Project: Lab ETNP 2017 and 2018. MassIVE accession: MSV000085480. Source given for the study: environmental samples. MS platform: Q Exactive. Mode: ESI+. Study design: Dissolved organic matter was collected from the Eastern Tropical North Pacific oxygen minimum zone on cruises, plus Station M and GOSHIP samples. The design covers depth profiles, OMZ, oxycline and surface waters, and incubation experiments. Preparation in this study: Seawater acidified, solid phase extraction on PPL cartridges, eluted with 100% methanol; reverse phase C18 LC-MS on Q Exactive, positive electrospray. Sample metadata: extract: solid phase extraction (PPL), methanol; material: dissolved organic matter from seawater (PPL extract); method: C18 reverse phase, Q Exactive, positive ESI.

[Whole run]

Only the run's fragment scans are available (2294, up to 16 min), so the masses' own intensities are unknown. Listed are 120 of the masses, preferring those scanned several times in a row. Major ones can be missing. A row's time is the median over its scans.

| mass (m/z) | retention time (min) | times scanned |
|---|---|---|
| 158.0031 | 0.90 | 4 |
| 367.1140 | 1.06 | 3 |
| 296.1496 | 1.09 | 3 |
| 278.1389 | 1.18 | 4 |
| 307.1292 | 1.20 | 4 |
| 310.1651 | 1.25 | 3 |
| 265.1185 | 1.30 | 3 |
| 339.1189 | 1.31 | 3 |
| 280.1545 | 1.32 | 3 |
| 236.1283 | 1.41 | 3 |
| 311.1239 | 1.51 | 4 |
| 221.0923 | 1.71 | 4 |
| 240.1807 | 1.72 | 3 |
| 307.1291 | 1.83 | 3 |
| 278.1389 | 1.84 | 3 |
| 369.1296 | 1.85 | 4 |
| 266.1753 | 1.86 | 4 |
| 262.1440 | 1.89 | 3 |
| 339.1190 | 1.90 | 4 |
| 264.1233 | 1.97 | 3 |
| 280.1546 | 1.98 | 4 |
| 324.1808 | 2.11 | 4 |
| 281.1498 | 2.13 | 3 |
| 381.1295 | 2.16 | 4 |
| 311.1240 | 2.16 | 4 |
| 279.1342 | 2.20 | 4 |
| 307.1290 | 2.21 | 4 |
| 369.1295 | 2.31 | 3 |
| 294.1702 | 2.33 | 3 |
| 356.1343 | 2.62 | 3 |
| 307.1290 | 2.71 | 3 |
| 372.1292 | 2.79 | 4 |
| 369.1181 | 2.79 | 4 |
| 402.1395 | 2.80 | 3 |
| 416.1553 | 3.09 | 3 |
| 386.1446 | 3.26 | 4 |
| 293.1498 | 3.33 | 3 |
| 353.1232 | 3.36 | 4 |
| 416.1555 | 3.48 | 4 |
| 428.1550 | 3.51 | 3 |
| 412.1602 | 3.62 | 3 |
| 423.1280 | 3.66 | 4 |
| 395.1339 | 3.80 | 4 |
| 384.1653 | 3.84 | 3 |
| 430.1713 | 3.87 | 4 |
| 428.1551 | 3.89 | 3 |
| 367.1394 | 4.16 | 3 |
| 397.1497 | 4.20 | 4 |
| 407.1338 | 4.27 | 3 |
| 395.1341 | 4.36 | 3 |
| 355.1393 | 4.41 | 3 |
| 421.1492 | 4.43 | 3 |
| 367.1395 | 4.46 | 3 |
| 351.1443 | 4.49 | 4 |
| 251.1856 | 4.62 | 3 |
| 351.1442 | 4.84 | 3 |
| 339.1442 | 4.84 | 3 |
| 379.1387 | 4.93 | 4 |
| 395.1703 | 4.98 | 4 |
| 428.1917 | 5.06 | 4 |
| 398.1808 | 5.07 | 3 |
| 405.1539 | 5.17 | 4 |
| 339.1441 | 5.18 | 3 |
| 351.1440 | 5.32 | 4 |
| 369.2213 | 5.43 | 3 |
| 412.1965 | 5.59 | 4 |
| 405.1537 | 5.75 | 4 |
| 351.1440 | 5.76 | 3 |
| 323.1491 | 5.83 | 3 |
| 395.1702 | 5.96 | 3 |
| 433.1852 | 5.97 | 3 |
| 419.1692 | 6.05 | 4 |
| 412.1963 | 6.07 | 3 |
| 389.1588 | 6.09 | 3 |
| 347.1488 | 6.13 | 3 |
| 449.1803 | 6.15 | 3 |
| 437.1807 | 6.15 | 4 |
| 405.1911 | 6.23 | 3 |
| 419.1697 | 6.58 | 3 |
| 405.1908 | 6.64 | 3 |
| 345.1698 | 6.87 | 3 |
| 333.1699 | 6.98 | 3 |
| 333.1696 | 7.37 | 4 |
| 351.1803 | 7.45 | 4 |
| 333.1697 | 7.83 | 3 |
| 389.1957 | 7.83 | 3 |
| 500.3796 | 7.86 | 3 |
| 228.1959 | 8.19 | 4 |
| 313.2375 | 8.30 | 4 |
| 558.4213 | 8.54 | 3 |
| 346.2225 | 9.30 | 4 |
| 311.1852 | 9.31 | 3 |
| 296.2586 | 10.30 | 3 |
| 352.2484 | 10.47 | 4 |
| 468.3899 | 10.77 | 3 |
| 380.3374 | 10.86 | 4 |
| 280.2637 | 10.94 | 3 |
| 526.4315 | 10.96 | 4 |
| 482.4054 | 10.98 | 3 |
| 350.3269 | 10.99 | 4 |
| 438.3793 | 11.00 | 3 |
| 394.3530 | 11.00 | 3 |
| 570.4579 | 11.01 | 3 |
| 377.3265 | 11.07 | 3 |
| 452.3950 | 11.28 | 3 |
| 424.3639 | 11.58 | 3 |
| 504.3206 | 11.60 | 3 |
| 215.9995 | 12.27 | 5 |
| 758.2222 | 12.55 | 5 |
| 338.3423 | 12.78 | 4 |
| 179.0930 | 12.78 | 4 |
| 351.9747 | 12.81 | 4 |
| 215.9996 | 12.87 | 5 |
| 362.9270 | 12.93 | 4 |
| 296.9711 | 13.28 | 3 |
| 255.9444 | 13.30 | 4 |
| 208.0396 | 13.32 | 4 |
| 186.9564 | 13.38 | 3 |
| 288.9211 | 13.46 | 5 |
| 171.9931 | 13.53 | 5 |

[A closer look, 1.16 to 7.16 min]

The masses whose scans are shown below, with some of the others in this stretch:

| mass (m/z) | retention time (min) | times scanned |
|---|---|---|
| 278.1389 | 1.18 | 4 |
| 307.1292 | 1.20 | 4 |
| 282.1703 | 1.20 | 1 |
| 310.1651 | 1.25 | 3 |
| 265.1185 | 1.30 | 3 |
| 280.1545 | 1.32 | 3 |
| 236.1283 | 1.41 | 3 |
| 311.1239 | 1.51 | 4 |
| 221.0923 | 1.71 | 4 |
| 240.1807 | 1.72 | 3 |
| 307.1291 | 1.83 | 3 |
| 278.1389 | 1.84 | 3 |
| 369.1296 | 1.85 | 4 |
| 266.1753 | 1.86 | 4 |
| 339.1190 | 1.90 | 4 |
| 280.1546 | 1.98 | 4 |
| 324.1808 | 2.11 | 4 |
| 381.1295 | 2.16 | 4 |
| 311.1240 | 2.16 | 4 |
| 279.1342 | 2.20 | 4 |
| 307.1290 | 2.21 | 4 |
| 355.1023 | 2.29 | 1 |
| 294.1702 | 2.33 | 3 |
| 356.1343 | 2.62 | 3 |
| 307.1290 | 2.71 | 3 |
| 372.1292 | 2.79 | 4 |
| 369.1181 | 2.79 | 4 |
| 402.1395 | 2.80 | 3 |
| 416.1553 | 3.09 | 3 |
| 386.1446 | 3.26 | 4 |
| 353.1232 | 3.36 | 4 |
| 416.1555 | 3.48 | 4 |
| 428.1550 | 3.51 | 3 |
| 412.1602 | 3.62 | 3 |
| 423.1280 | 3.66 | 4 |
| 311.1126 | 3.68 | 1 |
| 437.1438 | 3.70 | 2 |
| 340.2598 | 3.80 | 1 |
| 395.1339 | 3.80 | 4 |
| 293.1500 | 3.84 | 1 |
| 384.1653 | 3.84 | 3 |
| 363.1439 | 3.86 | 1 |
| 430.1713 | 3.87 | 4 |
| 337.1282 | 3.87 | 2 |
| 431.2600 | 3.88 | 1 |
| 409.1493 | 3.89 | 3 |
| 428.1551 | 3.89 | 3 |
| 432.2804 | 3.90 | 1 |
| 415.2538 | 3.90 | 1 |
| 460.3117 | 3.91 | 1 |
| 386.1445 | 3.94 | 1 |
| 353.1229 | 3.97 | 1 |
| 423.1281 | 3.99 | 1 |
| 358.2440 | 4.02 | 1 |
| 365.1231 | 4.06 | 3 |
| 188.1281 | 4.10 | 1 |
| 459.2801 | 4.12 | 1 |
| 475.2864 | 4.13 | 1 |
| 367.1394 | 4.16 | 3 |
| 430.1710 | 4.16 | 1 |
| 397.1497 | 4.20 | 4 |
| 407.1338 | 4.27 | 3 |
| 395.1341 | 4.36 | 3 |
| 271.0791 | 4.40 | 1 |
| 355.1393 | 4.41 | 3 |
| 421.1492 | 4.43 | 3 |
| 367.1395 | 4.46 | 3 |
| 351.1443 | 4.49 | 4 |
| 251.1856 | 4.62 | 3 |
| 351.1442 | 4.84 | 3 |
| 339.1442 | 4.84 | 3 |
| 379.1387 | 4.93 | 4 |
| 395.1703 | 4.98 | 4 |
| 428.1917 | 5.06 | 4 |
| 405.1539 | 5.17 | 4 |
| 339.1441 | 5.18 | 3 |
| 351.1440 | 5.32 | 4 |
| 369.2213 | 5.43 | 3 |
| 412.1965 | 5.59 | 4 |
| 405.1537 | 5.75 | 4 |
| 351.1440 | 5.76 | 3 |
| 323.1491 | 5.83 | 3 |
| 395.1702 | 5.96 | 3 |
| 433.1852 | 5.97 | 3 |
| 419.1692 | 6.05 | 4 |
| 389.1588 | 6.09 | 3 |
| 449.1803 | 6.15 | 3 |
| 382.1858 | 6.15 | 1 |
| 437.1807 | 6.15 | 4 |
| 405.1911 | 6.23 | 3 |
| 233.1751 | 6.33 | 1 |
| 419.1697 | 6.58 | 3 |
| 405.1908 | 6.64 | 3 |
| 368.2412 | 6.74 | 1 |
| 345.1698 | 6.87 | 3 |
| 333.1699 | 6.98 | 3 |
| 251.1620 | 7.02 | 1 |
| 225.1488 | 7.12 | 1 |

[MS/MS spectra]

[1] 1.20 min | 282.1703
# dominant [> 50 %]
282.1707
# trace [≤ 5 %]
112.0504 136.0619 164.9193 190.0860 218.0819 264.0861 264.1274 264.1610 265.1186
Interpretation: Likely formula C15H23NO4 ([M+H]+, ion C15H24NO4+).

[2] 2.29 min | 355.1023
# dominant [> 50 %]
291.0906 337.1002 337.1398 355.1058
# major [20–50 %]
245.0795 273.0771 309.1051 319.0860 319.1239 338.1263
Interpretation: No annotation.

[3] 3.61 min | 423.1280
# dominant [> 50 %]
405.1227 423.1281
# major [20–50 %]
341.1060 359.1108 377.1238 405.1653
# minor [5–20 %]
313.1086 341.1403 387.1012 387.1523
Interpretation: Best ion formula, uncertain: C20H23O10+.
Peak assignments:
  423.1281 = C20H23O10+ precursor
  377.1238 = C19H21O8+ (loss of CH2O2)

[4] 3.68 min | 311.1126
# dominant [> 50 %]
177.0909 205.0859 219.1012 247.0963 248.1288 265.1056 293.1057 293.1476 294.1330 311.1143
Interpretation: Reads as calcium adduct ion (CaC9H23N2O7+).

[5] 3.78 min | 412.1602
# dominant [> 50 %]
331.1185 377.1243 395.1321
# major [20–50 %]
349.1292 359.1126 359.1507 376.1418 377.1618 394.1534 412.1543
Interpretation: Likely formula C19H22O9 ([M+NH4]+, ion C19H26NO9+).
Peak assignments:
  377.1243 = C19H21O8+ (loss of H2O + NH3)
  359.1126 = C19H19O7+ (loss of 2 H2O + NH3)
  349.1292 = C18H21O7+ (loss of CH5NO2)
  331.1185 = C18H19O6+

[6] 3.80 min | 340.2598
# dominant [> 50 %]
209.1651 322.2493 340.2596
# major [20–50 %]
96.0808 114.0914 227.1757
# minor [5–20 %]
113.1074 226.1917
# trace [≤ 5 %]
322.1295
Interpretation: [M+H]+ of C18H33N3O3, probably O=C1CCCCCNC(=O)CCCCCNC(=O)CCCCCN1. Class: Lactams.
Peak assignments:
  340.2596 = C18H34N3O3+ precursor
  322.2493 = C18H32N3O2+ (loss of H2O)
  227.1757 = C12H23N2O2+
  226.1917 = C12H24N3O+
  209.1651 = C12H21N2O+
  114.0914 = C6H12NO+
  113.1074 = C6H13N2+
  96.0808 = C6H10N+
Structure candidates for C18H33N3O3 [M+H]+, most likely first:
  O=C1CCCCCNC(=O)CCCCCNC(=O)CCCCCN1, p=75%
  other, p=25%

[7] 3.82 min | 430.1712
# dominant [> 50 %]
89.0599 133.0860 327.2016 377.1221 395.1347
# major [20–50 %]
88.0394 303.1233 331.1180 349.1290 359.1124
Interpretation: Ion formula C19H28NO10+; adduct and structure open.
Peak assignments:
  395.1347 = C19H23O9+ (loss of H2O + NH3)
  359.1124 = C19H19O7+
  349.1290 = C18H21O7+
  331.1180 = C18H19O6+
  303.1233 = C17H19O5+
  133.0860 = C6H13O3+
  89.0599 = C4H9O2+

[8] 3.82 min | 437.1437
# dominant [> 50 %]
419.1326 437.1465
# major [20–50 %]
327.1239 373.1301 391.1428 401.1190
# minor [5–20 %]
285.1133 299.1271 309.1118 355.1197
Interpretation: Reads as calcium adduct ion (CaC15H29N2O10+).

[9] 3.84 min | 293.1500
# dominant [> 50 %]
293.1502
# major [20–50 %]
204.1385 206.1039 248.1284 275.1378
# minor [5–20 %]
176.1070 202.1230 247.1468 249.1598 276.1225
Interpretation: Ion formula C15H21N2O4+; adduct and structure open.
Peak assignments:
  293.1502 = C15H21N2O4+ precursor
  276.1225 = C15H18NO4+ (loss of NH3)
  249.1598 = C14H21N2O2+ (loss of CO2)
  248.1284 = C14H18NO3+ (loss of CH3NO)
  204.1385 = C13H18NO+ (loss of C2H3NO3)
  202.1230 = C13H16NO+ (loss of C2H5NO3)
  176.1070 = C11H14NO+

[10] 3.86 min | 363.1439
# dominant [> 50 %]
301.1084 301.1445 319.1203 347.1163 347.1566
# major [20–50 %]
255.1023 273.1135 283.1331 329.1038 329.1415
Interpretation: Likely formula C19H22O7 ([M+H]+, ion C19H23O7+).
Peak assignments:
  301.1445 = C18H21O4+ (loss of CH2O3)
  283.1331 = C18H19O3+ (loss of CH4O4)
  255.1023 = C16H15O3+

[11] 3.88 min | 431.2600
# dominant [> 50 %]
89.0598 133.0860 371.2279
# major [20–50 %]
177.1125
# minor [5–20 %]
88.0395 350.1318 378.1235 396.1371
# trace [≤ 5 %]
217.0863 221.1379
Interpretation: Likely formula C17H35NO10 ([M+NH4]+, ion C17H39N2O10+).
Peak assignments:
  371.2279 = C16H35O9+ (loss of CH4N2O)
  221.1379 = C10H21O5+
  217.0863 = C13H13O3+
  177.1125 = C8H17O4+
  133.0860 = C6H13O3+
  89.0598 = C4H9O2+
  88.0395 = C3H6NO2+
Structure candidates for C17H35NO10 [M+NH4]+, most likely first:
  NC(=O)OCCOCCOCCOCCOCCOCCOCCOCCO (in silico), p=22%
  other, p=78%

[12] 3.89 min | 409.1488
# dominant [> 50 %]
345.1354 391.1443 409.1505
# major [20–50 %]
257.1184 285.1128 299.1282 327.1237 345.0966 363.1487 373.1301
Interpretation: Ion formula C20H25O9+; adduct and structure open.
Peak assignments:
  409.1505 = C20H25O9+ precursor
  345.0966 = C18H17O7+
  327.1237 = C19H19O5+
  299.1282 = C18H19O4+
  285.1128 = C17H17O4+
  257.1184 = C16H17O3+

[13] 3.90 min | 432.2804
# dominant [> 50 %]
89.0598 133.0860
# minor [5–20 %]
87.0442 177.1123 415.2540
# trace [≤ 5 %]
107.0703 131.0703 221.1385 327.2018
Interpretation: [M+NH4]+ of C18H38O10, probably Nonaethylene glycol, OCCOCCOCCOCCOCCOCCOCCOCCOCCO. Class: Organooxygen compounds.
Peak assignments:
  415.2540 = C18H39O10+ (loss of NH3)
  177.1123 = C8H17O4+ (*CCOCCOCCOCCO)
  133.0860 = C6H13O3+ (*CCOCCOCCO)
  89.0598 = C4H9O2+ (*CCOCCO)
  87.0442 = C4H7O2+
Structure candidates for C18H38O10 [M+NH4]+, most likely first:
  Nonaethylene glycol, OCCOCCOCCOCCOCCOCCOCCOCCOCCO, p=88%
  other, p=12%

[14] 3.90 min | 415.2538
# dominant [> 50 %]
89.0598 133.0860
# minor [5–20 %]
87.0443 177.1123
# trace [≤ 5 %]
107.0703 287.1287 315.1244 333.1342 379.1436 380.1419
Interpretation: Appears at about the same time as scan 13, and the two masses fit one molecule, C18H38O10, as [M+NH4]+ there and [M+H]+ here. [M+H]+ of C18H38O10, probably Nonaethylene glycol, OCCOCCOCCOCCOCCOCCOCCOCCOCCO. Class: Organooxygen compounds.
Peak assignments:
  177.1123 = C8H17O4+ (*CCOCCOCCOCCO)
  133.0860 = C6H13O3+ (*CCOCCOCCO)
  89.0598 = C4H9O2+ (*CCOCCO)
  87.0443 = C4H7O2+
Structure candidates for C18H38O10 [M+H]+, most likely first:
  Nonaethylene glycol, OCCOCCOCCOCCOCCOCCOCCOCCOCCO, p=89%
  other, p=11%

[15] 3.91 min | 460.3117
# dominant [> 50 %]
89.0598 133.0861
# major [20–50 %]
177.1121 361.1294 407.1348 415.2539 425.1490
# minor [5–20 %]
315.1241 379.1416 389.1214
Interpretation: Likely formula C20H42O10 ([M+NH4]+, ion C20H46NO10+). Class: Organooxygen compounds. This scan alone may not settle the call.
Peak assignments:
  415.2539 = C18H39O10+ (loss of C2H7N)
  177.1121 = C8H17O4+
  133.0861 = C6H13O3+
  89.0598 = C4H9O2+

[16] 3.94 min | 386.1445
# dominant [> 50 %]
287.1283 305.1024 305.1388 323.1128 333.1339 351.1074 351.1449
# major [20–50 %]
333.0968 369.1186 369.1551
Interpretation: Likely formula C17H20O9 ([M+NH4]+, ion C17H24NO9+).
Peak assignments:
  369.1186 = C17H21O9+ (loss of NH3)
  351.1074 = C17H19O8+ (loss of H2O + NH3)
  333.0968 = C17H17O7+ (loss of 2 H2O + NH3)
  323.1128 = C16H19O7+ (loss of CH5NO2)
  305.1024 = C16H17O6+

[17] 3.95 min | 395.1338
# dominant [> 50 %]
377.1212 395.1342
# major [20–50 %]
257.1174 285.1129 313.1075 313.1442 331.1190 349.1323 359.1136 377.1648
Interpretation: Likely formula C19H22O9 ([M+H]+, ion C19H23O9+).
Peak assignments:
  395.1342 = C19H23O9+ precursor
  359.1136 = C19H19O7+ (loss of 2 H2O)
  313.1075 = C18H17O5+
  285.1129 = C17H17O4+
  257.1174 = C16H17O3+

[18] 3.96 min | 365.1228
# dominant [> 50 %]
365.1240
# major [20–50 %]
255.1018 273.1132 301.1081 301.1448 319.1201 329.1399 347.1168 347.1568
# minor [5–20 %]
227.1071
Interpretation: Best ion formula, uncertain: C18H21O8+.
Peak assignments:
  365.1240 = C18H21O8+ precursor
  301.1081 = C17H17O5+ (loss of CH2O2 + H2O)
  273.1132 = C16H17O4+ (loss of C2H4O4)
  255.1018 = C16H15O3+
  227.1071 = C15H15O2+

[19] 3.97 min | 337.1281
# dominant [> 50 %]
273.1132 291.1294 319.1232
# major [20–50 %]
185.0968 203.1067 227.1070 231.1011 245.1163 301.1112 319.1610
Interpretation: Losses from the precursor: CH2O2 + H2O to 273.1132.

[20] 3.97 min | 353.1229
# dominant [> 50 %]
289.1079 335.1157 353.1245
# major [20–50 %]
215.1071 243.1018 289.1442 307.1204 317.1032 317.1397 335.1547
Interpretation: Best ion formula, uncertain: C17H21O8+.
Peak assignments:
  353.1245 = C17H21O8+ precursor
  317.1032 = C17H17O6+ (loss of 2 H2O)
  289.1079 = C16H17O5+ (loss of CH2O2 + H2O)
  243.1018 = C15H15O3+
  215.1071 = C14H15O2+

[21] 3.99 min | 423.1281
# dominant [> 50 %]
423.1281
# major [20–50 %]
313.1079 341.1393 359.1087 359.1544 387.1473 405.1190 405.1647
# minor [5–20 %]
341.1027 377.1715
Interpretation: Ion formula C20H23O10+; adduct and structure open. This scan alone may not settle the call.
Peak assignments:
  423.1281 = C20H23O10+ precursor
  405.1190 = C20H21O9+ (loss of H2O)
  341.1027 = C19H17O6+
  313.1079 = C18H17O5+

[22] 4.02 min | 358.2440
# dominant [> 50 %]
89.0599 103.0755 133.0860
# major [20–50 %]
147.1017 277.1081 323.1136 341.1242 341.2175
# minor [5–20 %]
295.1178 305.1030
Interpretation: Tentatively COCCOCCOCCOCCOCCOCCOCCO or a related isomer (C15H32O8, [M+NH4]+). Class: Organooxygen compounds.
Peak assignments:
  341.2175 = C15H33O8+ (loss of NH3)
  147.1017 = C7H15O3+
  133.0860 = C6H13O3+
  103.0755 = C5H11O2+
  89.0599 = C4H9O2+
Structure candidates for C15H32O8 [M+NH4]+, most likely first:
  COCCOCCOCCOCCOCCOCCOCCO, p=40%
  other, p=60%

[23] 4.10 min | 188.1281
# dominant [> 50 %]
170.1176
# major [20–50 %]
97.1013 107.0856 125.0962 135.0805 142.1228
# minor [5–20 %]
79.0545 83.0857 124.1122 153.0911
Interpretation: [M+H]+ of C9H17NO3; best candidate, uncertain: 9-amino-9-oxononanoic acid, NC(=O)CCCCCCCC(=O)O. Class: Fatty Acyls.
Peak assignments:
  170.1176 = C9H16NO2+ (loss of H2O)
  153.0911 = C9H13O2+ (loss of H2O + NH3)
  142.1228 = C8H16NO+ (loss of CH2O2)
  135.0805 = C9H11O+ (loss of 2 H2O + NH3)
  125.0962 = C8H13O+ (loss of CH5NO2)
  124.1122 = C8H14N+ (loss of CH2O2 + H2O)
  107.0856 = C8H11+
  97.1013 = C7H13+ (loss of C2H5NO3)
  83.0857 = C6H11+
  79.0545 = C6H7+
Structure candidates for C9H17NO3 [M+H]+, most likely first:
  9-amino-9-oxononanoic acid, NC(=O)CCCCCCCC(=O)O, p=53%
  8-amino-7-oxononanoic acid, CC(N)C(=O)CCCCCC(=O)O, p=7%
  8-amino-2-methyl-8-oxooctanoic acid, CC(CCCCCC(N)=O)C(=O)O, p=5%
  other, p=35%

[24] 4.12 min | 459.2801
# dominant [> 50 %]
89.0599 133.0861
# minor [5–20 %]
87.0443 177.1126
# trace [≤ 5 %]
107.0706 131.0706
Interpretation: [M+H]+ of C20H42O11, probably decaethylene glycol, OCCOCCOCCOCCOCCOCCOCCOCCOCCOCCO. Class: Organooxygen compounds.
Peak assignments:
  177.1126 = C8H17O4+ (*CCOCCOCCOCCO)
  133.0861 = C6H13O3+ (*CCOCCOCCO)
  89.0599 = C4H9O2+ (*CCOCCO)
  87.0443 = C4H7O2+
Structure candidates for C20H42O11 [M+H]+, most likely first:
  decaethylene glycol, OCCOCCOCCOCCOCCOCCOCCOCCOCCOCCO, p=90%
  other, p=10%

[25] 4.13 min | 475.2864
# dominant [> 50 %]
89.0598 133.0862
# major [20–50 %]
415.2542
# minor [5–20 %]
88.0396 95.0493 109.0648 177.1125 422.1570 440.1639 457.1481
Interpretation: [M+NH4]+ of C19H39NO11; best candidate, uncertain: NC(=O)OCCOCCOCCOCCOCCOCCOCCOCCOCCO.
Peak assignments:
  415.2542 = C18H39O10+ (loss of CH4N2O)
  177.1125 = C8H17O4+
  133.0862 = C6H13O3+
  109.0648 = C7H9O+
  95.0493 = C6H7O+
  89.0598 = C4H9O2+
  88.0396 = C3H6NO2+
Structure candidates for C19H39NO11 [M+NH4]+, most likely first:
  NC(=O)OCCOCCOCCOCCOCCOCCOCCOCCOCCO, p=68%
  other, p=32%

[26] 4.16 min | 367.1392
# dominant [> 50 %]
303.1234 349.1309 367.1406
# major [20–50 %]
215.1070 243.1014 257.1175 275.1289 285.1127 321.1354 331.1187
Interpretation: Likely formula C18H22O8 ([M+H]+, ion C18H23O8+).
Peak assignments:
  367.1406 = C18H23O8+ precursor
  331.1187 = C18H19O6+ (loss of 2 H2O)
  303.1234 = C17H19O5+ (loss of CH2O2 + H2O)
  285.1127 = C17H17O4+
  275.1289 = C16H19O4+ (loss of C2H4O4)
  257.1175 = C16H17O3+
  243.1014 = C15H15O3+
  215.1070 = C14H15O2+

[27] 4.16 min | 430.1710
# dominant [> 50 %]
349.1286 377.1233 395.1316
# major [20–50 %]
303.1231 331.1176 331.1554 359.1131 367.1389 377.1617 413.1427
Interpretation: Likely formula C19H24O10 ([M+NH4]+, ion C19H28NO10+).
Peak assignments:
  377.1233 = C19H21O8+ (loss of 2 H2O + NH3)
  367.1389 = C18H23O8+ (loss of CH5NO2)
  359.1131 = C19H19O7+
  349.1286 = C18H21O7+
  331.1176 = C18H19O6+
  303.1231 = C17H19O5+

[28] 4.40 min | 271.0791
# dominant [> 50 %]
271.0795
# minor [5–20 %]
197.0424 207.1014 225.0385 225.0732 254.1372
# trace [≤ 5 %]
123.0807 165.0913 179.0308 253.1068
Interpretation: Best ion formula, uncertain: C10H16NaO7+.
Peak assignments:
  271.0795 = C10H16NaO7+ precursor
  225.0732 = C9H14NaO5+ (loss of CH2O2)
  197.0424 = C7H10NaO5+ (loss of C3H6O2)
  179.0308 = C7H8NaO4+ (loss of C3H8O3)
  123.0807 = C8H11O+
Structure candidates for C10H16O7 [M+Na]+, most likely first:
  5-ethoxy-3-ethoxycarbonyl-3-hydroxy-5-oxopentanoic acid, CCOC(=O)CC(O)(CC(=O)O)C(=O)OCC, p=18%
  CCOC(=O)CC(O)(CC(=O)OCC)C(=O)O, p=18%
  other, p=64%

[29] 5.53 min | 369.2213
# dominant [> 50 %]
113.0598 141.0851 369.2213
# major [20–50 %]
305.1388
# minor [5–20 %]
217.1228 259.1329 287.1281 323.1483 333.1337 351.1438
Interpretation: By mass alone: 113.0598 C6H9O2+.

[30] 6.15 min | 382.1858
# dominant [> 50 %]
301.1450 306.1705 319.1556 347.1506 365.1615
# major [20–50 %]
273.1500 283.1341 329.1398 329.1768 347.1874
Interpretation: Ion formula C19H28NO7+; adduct and structure open.

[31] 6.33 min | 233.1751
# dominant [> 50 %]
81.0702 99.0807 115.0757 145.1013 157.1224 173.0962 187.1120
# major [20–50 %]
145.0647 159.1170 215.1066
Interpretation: Ion formula C12H25O4+; adduct and structure open. This scan alone may not settle the call.
Peak assignments:
  157.1224 = C9H17O2+ (loss of C3H8O2)
  145.1013 = C11H13+
  115.0757 = C6H11O2+
  99.0807 = C6H11O+
  81.0702 = C6H9+

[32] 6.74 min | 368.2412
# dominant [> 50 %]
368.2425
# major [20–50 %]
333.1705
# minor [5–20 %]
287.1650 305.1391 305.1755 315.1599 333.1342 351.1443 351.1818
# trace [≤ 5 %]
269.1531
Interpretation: Ion formula C18H35NNaO5+; adduct and structure open. Another ion of the same compound would help confirm this.

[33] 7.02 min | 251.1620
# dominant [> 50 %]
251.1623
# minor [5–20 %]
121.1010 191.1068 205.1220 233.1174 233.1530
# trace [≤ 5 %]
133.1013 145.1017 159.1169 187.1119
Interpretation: No confident match or formula.

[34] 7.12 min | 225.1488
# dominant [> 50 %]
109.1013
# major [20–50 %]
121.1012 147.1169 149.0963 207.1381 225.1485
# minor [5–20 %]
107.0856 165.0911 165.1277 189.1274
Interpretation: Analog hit: 7-methylidene-10-oxo-4-propan-2-ylundec-5-enoic acid | C=C(C=CC(CCC(=O)O)C(C)C)CCC(C)=O | [M+H]+ | delta -28.0313 | -C2H4. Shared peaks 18, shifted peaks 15. That gives C13H20O3 ([M+H]+). Treat the relationship as a lead only.
Peak assignments:
  225.1485 = C13H21O3+ precursor
  207.1381 = C13H19O2+ (loss of H2O)
  189.1274 = C13H17O+ (loss of 2 H2O)
  165.1277 = C11H17O+ (loss of C2H4O2)
  165.0911 = C10H13O2+ (loss of C3H8O)
  149.0963 = C10H13O+ (loss of C3H8O2)
  147.1169 = C11H15+ (loss of C2H6O3)
  121.1012 = C9H13+
  109.1013 = C8H13+
  107.0856 = C8H11+

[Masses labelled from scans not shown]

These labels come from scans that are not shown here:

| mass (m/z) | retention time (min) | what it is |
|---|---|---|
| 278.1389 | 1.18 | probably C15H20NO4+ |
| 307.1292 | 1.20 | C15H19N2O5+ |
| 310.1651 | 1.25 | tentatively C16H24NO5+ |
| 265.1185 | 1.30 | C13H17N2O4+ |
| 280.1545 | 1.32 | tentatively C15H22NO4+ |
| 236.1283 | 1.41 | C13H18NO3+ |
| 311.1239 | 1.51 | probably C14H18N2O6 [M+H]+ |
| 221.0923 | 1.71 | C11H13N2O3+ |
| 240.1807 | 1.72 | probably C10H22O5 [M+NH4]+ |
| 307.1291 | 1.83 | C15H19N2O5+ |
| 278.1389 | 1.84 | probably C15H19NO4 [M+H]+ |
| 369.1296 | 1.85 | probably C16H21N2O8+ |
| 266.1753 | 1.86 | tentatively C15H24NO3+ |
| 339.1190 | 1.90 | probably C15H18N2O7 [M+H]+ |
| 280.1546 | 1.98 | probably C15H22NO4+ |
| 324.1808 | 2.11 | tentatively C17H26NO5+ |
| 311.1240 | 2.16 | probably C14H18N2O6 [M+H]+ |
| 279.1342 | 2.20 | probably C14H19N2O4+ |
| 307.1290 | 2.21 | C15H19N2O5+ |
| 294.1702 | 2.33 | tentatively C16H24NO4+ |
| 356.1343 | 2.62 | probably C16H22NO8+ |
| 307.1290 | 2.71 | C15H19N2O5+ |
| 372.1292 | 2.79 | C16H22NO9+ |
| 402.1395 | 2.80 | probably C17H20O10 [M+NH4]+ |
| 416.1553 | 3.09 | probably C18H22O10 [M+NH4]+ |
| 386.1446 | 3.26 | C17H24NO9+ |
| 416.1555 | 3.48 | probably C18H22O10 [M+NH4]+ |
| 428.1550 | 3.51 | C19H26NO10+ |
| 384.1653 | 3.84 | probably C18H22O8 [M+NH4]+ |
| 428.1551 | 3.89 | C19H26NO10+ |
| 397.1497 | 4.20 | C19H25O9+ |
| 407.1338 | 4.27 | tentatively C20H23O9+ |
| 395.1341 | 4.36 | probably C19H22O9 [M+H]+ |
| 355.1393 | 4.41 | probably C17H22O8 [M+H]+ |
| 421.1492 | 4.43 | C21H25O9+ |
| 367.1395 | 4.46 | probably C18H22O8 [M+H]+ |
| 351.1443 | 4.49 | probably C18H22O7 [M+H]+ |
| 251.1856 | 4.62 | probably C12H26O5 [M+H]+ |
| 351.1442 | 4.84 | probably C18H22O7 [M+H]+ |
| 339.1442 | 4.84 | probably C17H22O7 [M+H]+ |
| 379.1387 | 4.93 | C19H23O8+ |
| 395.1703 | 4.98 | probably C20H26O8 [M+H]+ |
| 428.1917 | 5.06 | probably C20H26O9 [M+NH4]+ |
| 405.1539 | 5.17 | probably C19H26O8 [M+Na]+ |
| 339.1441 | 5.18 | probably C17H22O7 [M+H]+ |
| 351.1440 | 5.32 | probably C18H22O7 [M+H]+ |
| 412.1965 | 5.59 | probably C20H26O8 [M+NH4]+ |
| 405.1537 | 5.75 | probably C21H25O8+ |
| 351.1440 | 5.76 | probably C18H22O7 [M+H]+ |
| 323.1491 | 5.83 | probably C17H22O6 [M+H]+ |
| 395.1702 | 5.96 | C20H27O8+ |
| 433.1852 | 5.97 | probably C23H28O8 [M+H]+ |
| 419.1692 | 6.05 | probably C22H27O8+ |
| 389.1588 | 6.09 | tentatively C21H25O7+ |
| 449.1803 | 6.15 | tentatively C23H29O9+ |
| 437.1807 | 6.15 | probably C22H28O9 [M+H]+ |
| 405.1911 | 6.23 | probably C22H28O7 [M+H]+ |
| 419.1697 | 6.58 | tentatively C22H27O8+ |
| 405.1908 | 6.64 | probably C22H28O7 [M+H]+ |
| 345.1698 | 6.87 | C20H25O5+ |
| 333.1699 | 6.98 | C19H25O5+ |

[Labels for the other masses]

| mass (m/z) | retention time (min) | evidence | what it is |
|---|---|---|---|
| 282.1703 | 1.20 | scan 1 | probably C15H23NO4 [M+H]+ |
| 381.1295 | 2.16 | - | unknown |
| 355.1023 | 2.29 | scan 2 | unknown |
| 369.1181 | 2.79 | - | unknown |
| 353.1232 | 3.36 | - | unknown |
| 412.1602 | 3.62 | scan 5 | probably C19H22O9 [M+NH4]+ |
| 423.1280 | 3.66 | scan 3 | tentatively C20H23O10+ |
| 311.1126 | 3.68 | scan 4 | probably a calcium adduct ion |
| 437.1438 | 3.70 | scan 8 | probably a calcium adduct ion |
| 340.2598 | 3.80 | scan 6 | likely O=C1CCCCCNC(=O)CCCCCNC(=O)CCCCCN1, C18H33N3O3 [M+H]+, usually a lab contaminant |
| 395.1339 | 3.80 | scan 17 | probably C19H22O9 [M+H]+ |
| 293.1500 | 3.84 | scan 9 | C15H21N2O4+ |
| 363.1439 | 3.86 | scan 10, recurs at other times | probably C19H22O7 [M+H]+ (perhaps background, or a peak's tail) |
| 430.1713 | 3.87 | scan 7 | C19H28NO10+ |
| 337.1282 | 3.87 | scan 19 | unknown |
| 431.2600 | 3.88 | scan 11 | probably C17H35NO10 [M+NH4]+ |
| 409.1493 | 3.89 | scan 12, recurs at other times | C20H25O9+ (perhaps background, or a peak's tail) |
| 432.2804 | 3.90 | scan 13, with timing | probably [M+NH4]+ of the molecule that gives 415.2538 (likely Nonaethylene glycol), usually a lab contaminant |
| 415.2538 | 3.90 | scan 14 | likely Nonaethylene glycol, C18H38O10 [M+H]+, usually a lab contaminant |
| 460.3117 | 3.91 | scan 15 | probably C20H42O10 [M+NH4]+, in a PEG-type series, so probably a contaminant |
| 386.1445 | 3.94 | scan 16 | probably C17H20O9 [M+NH4]+ |
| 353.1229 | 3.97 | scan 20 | tentatively C17H21O8+ |
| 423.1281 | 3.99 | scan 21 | probably C20H23O10+ |
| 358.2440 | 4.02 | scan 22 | tentatively COCCOCCOCCOCCOCCOCCOCCO or an isomer, C15H32O8 [M+NH4]+, usually a lab contaminant |
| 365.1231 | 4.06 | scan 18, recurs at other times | tentatively C18H21O8+ (perhaps background, or a peak's tail) |
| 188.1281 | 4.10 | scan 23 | tentatively 9-amino-9-oxononanoic acid, C9H17NO3 [M+H]+ |
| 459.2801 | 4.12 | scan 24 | likely decaethylene glycol, C20H42O11 [M+H]+, usually a lab contaminant |
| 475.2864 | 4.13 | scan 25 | tentatively NC(=O)OCCOCCOCCOCCOCCOCCOCCOCCOCCO, C19H39NO11 [M+NH4]+, usually a lab contaminant |
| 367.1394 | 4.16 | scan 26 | probably C18H22O8 [M+H]+ |
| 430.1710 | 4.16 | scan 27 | probably C19H24O10 [M+NH4]+ |
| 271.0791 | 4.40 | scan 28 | tentatively C10H16NaO7+ |
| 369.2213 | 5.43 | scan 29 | unknown |
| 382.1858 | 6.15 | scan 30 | probably C19H28NO7+ |
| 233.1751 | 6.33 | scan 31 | probably C12H25O4+ |
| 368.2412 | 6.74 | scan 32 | probably C18H35NNaO5+ |
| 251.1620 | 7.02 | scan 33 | unknown |
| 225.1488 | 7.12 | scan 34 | probably C13H20O3 [M+H]+ |

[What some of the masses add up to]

- At 3.90 min, 2 masses probably come from one molecule, likely Nonaethylene glycol (C18H38O10), usually a lab contaminant: 415.2538 [M+H]+ and 432.2804 [M+NH4]+.